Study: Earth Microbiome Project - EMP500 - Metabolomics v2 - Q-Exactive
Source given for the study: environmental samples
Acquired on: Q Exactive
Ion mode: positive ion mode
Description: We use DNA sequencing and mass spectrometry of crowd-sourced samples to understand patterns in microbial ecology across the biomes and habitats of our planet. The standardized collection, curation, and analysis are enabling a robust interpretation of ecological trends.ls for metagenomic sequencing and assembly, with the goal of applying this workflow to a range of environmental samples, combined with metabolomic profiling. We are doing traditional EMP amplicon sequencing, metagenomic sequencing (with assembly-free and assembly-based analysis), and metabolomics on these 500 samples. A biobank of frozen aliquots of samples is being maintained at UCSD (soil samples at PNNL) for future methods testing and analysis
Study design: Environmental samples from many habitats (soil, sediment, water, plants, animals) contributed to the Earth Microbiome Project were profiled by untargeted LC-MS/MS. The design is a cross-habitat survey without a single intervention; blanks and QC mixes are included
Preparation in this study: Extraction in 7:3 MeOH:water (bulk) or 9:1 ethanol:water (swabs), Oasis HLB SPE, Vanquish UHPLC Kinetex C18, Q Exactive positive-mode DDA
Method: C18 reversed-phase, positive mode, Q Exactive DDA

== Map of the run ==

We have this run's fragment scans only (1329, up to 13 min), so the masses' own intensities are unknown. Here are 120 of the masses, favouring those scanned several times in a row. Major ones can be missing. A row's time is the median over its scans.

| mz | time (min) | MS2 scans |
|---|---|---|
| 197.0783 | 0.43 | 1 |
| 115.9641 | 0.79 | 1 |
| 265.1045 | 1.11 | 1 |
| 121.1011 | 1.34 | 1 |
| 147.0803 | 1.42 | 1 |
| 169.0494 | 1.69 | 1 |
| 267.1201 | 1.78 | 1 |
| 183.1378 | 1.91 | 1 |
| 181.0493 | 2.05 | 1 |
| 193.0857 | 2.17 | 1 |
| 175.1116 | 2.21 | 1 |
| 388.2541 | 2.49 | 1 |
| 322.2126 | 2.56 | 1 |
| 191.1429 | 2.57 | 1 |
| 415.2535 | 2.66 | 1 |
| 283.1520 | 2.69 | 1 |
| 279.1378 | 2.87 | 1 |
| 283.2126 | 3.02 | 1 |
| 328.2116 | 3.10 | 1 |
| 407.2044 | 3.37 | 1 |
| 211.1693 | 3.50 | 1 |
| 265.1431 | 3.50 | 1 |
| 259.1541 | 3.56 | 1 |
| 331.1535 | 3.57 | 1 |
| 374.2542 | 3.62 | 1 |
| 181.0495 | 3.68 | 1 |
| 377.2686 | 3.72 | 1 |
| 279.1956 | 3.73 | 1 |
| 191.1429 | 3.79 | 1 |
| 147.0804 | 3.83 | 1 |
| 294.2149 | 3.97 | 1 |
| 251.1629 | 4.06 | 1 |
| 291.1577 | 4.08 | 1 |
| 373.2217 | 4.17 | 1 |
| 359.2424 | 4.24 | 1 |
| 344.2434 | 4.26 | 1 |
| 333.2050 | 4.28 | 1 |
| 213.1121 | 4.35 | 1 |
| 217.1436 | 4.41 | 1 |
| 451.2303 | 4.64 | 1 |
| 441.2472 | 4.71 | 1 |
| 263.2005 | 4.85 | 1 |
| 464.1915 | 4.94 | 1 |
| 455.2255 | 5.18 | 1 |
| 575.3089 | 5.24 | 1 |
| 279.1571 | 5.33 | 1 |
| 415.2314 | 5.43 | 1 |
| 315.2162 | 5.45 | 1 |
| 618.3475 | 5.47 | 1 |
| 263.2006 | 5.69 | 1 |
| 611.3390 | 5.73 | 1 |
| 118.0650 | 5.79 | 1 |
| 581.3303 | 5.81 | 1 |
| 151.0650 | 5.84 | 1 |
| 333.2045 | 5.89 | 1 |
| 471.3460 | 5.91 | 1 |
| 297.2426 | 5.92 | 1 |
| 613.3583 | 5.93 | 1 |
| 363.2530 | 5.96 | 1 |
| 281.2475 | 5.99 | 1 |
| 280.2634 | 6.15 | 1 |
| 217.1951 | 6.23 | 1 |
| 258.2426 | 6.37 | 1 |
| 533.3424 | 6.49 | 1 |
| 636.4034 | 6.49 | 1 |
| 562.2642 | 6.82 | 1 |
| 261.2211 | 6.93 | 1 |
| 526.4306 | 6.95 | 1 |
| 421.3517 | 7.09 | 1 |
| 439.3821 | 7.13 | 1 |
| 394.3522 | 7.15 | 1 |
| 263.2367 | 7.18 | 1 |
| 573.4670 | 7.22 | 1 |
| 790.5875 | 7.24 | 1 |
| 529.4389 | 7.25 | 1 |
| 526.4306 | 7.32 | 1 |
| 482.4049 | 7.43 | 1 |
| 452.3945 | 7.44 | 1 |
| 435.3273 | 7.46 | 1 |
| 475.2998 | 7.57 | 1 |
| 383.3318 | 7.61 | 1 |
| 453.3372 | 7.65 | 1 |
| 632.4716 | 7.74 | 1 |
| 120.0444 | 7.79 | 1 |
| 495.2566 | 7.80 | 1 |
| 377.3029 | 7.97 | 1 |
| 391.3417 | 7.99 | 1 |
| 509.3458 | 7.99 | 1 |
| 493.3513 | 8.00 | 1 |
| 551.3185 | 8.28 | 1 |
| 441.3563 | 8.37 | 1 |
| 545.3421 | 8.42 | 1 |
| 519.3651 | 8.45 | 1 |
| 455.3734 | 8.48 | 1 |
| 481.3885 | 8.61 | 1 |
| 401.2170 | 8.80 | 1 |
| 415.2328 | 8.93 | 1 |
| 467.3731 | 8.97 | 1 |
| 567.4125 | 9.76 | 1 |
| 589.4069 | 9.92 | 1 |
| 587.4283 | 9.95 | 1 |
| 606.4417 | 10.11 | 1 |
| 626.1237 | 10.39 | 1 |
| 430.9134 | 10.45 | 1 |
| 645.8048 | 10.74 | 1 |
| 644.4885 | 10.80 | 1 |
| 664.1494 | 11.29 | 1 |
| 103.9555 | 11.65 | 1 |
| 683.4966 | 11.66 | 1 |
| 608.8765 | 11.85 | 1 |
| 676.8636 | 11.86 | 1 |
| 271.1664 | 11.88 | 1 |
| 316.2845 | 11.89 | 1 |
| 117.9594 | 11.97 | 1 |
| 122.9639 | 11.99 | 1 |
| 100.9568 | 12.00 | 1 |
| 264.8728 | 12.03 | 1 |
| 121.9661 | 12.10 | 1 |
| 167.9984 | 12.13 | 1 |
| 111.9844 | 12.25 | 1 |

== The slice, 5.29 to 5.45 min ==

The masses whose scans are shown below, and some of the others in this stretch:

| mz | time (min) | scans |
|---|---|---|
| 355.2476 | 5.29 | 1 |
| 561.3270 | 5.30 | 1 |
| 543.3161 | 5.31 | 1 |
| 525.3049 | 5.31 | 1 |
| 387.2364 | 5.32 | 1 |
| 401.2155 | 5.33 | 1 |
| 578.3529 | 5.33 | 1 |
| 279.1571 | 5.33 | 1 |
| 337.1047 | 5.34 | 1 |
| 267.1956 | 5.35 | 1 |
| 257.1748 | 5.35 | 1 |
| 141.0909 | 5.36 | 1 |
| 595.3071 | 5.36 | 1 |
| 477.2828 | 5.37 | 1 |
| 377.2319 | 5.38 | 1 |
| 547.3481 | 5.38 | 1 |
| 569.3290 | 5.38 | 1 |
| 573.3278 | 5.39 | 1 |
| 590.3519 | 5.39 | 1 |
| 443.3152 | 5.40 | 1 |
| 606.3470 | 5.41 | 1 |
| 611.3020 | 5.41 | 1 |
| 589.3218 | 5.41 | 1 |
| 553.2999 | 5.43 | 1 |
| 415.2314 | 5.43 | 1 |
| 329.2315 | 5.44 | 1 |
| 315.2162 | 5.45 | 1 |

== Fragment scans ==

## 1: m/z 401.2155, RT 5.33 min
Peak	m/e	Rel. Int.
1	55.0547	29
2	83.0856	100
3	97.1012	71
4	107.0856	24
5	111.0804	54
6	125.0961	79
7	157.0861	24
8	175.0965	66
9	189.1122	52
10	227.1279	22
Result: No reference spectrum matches. Tentative formulas, best first: C20H33O8+ 0.57. Assuming C20H33O8+: fragments: 227.1279 C12H19O4+, 189.1122 C9H17O4+, 175.0965 C8H15O4+, 157.0861 C8H13O3+, 125.0961 C8H13O+, 111.0804 C7H11O+, 107.0856 C8H11+, 97.1012 C7H13+, 83.0856 C6H11+, 55.0547 C4H7+.

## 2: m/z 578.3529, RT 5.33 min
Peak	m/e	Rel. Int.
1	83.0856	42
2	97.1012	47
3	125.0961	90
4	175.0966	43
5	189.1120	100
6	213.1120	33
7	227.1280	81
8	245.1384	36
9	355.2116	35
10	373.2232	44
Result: Best ion formula, uncertain: C28H52NO11+.
Peak assignments: 83.0856 = C6H11+; 97.1012 = C7H13+; 125.0961 = C8H13O+; 175.0966 = C8H15O4+; 189.1120 = C9H17O4+; 213.1120 = C11H17O4+; 227.1280 = C12H19O4+; 245.1384 = C12H21O5+; 355.2116 = C19H31O6+; 373.2232 = C19H33O7+

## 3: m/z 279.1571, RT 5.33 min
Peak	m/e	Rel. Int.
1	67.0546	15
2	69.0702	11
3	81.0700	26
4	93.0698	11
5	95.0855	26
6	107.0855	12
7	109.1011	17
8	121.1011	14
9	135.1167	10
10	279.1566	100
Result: Best ion formula, uncertain: C14H24NaO4+. Estimated probability 0.59.
Peak assignments: 67.0546 = C5H7+; 69.0702 = C5H9+; 81.0700 = C6H9+ loss of C8H15NaO4; 93.0698 = C7H9+ loss of C7H15NaO4; 95.0855 = C7H11+ loss of C7H13NaO4; 107.0855 = C8H11+ loss of C6H13NaO4; 109.1011 = C8H13+ loss of C6H11NaO4; 135.1167 = C10H15+ loss of C4H9NaO4; 279.1566 = C14H24NaO4+ (precursor)

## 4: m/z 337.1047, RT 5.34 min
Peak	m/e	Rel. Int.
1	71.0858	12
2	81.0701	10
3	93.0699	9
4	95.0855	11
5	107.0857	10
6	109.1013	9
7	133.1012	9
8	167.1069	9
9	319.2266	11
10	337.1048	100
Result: Ion C18H18NaO5+, likely [M+Na]+ of C18H18O5; structure open. A better scan would help confirm this. Estimated probability 0.72.
Peak assignments: 71.0858 = C5H11+; 81.0701 = C6H9+; 93.0699 = C7H9+; 95.0855 = C7H11+; 107.0857 = C8H11+; 109.1013 = C8H13+; 133.1012 = C10H13+; 167.1069 = C10H15O2+ loss of C8H3NaO3; 337.1048 = C18H18NaO5+ (precursor)

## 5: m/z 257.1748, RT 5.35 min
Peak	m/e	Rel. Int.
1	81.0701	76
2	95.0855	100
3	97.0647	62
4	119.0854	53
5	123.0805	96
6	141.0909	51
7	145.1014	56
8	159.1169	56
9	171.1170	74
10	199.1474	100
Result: Ion C14H25O4+, likely [M+H]+ of C14H24O4; structure open. A better scan would help confirm this. Estimated probability 0.88.
Possible structures for C14H24O4 [M+H]+ (probability): dimethyl (E)-dodec-2-enedioate, COC(=O)C=CCCCCCCCCC(=O)OC, p=15%; dimethyl (E)-5,6-dimethyldec-5-enedioate, COC(=O)CCCC(C)=C(C)CCCC(=O)OC, p=5%; dimethyl 6-methylideneundecanedioate, C=C(CCCCC(=O)OC)CCCCC(=O)OC, p=3%; other, p=77%
Peak assignments: 81.0701 = C6H9+ loss of C8H16O4; 95.0855 = C7H11+ loss of C7H14O4; 97.0647 = C6H9O+ loss of C8H16O3; 119.0854 = C9H11+; 123.0805 = C8H11O+ loss of C6H14O3; 141.0909 = C8H13O2+ loss of C6H12O2; 145.1014 = C11H13+; 159.1169 = C12H15+; 171.1170 = C13H15+

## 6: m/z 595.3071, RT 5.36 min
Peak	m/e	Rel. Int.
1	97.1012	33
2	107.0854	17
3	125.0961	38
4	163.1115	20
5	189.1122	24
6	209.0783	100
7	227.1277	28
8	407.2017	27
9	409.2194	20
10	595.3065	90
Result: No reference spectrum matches. Tentative formulas, best first: C29H48NaO11+ 0.08. Small ions: 163.1115 C11H15O+, 125.0961 C8H13O+, 107.0854 C8H11+, 97.1012 C7H13+.

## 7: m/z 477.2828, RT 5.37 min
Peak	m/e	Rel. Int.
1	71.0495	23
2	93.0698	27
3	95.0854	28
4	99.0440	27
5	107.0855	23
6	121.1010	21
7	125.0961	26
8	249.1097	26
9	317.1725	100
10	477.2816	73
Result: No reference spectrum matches. Tentative formulas, best first: C25H42NaO7+ 0.20. Small ions: 125.0961 C8H13O+, 107.0855 C8H11+, 99.0440 C5H7O2+, 95.0854 C7H11+, 93.0698 C7H9+, 71.0495 C4H7O+.

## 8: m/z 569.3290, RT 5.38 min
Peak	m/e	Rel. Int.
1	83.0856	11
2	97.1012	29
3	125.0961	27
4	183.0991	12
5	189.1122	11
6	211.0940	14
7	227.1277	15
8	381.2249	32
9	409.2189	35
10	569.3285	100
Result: Best ion formula, uncertain: C28H50NaO10+.
Peak assignments: 83.0856 = C6H11+; 97.1012 = C7H13+; 125.0961 = C8H13O+; 183.0991 = C8H16NaO3+; 189.1122 = C9H17O4+; 211.0940 = C9H16NaO4+; 227.1277 = C12H19O4+; 381.2249 = C19H34NaO6+ loss of C9H16O4; 409.2189 = C20H34NaO7+ loss of C8H16O3; 569.3285 = C28H50NaO10+ (precursor)

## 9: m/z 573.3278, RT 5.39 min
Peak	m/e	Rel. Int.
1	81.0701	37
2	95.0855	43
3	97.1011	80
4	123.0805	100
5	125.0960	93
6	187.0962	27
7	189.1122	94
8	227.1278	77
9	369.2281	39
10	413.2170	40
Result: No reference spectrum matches. Tentative formulas, best first: C29H49O11+ 0.75. Assuming C29H49O11+: fragment formulas: 413.2170 C21H33O8+, 369.2281 C20H33O6+, 227.1278 C12H19O4+, 189.1122 C9H17O4+, 187.0962 C9H15O4+, 125.0960 C8H13O+, 123.0805 C8H11O+, 97.1011 C7H13+, 95.0855 C7H11+, 81.0701 C6H9+.

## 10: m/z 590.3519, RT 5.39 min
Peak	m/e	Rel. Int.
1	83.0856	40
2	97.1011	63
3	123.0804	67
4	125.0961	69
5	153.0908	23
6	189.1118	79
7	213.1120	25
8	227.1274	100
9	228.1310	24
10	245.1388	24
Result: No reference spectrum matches. Tentative formulas, best first: C29H52NO11+ 0.23. Small ions: 125.0961 C8H13O+, 123.0804 C8H11O+, 97.1011 C7H13+, 83.0856 C6H11+.

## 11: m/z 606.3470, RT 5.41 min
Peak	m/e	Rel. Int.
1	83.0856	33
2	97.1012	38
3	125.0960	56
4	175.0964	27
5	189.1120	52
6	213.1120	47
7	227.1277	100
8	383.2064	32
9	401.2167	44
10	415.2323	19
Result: Best ion formula, uncertain: C29H52NO12+.
Peak assignments: 83.0856 = C6H11+; 97.1012 = C7H13+; 125.0960 = C8H13O+; 175.0964 = C8H15O4+; 189.1120 = C9H17O4+; 213.1120 = C11H17O4+; 227.1277 = C12H19O4+; 383.2064 = C20H31O7+; 401.2167 = C20H33O8+; 415.2323 = C21H35O8+ loss of C8H17NO4

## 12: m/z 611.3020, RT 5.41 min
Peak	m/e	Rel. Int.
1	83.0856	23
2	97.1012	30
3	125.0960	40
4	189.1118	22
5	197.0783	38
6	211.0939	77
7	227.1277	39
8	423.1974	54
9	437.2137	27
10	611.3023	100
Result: Best ion formula, uncertain: C29H48NaO12+.
Peak assignments: 83.0856 = C6H11+; 97.1012 = C7H13+; 125.0960 = C8H13O+; 189.1118 = C9H17O4+; 197.0783 = C8H14NaO4+; 211.0939 = C9H16NaO4+; 227.1277 = C12H19O4+; 423.1974 = C20H32NaO8+ loss of C9H16O4; 437.2137 = C21H34NaO8+ loss of C8H14O4; 611.3023 = C29H48NaO12+ (precursor)

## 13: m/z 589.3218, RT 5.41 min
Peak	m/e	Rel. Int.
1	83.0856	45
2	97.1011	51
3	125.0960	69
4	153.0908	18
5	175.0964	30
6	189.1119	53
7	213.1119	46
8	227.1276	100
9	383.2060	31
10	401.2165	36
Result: Best ion formula, uncertain: C29H49O12+.
Peak assignments: 83.0856 = C6H11+; 97.1011 = C7H13+; 125.0960 = C8H13O+; 153.0908 = C9H13O2+; 175.0964 = C8H15O4+; 189.1119 = C9H17O4+; 213.1119 = C11H17O4+; 227.1276 = C12H19O4+; 383.2060 = C20H31O7+; 401.2165 = C20H33O8+ loss of C9H16O4

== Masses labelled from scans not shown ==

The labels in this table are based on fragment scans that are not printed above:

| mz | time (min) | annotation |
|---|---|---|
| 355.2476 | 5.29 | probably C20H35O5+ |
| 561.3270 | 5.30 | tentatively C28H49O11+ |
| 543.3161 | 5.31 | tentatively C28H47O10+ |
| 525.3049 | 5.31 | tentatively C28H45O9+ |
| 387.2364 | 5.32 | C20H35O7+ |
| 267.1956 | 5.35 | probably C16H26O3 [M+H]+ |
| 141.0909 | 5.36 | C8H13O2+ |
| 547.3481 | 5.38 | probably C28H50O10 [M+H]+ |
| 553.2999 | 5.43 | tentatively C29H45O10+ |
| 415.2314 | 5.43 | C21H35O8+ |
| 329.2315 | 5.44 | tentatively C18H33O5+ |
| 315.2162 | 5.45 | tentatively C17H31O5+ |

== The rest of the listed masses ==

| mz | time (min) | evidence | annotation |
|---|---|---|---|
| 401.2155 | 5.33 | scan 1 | not assigned |
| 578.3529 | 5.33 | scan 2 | tentatively C28H52NO11+ |
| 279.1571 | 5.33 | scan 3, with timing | probably [M+Na]+ of the molecule that gives 257.1748 (C14H24O4) |
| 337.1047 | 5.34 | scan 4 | probably C18H18O5 [M+Na]+ |
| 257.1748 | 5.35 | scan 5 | probably C14H24O4 [M+H]+ |
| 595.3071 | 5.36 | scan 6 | not assigned |
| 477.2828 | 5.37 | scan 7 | not assigned |
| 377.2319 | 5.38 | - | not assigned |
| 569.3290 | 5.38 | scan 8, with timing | probably [M+Na]+ of the molecule that gives 547.3481 (C28H50O10) |
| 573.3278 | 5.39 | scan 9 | not assigned |
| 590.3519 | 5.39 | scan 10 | not assigned |
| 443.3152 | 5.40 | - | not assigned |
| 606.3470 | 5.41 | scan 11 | tentatively C29H52NO12+ |
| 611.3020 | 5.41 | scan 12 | tentatively C29H48NaO12+ |
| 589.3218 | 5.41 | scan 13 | tentatively C29H49O12+ |

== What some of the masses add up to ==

- At 5.35 min, 2 masses probably come from one molecule, C14H24O4: 257.1748 [M+H]+ and 279.1571 [M+Na]+.
- At 5.38 min, 2 masses probably come from one molecule, C28H50O10: 547.3481 [M+H]+ and 569.3290 [M+Na]+.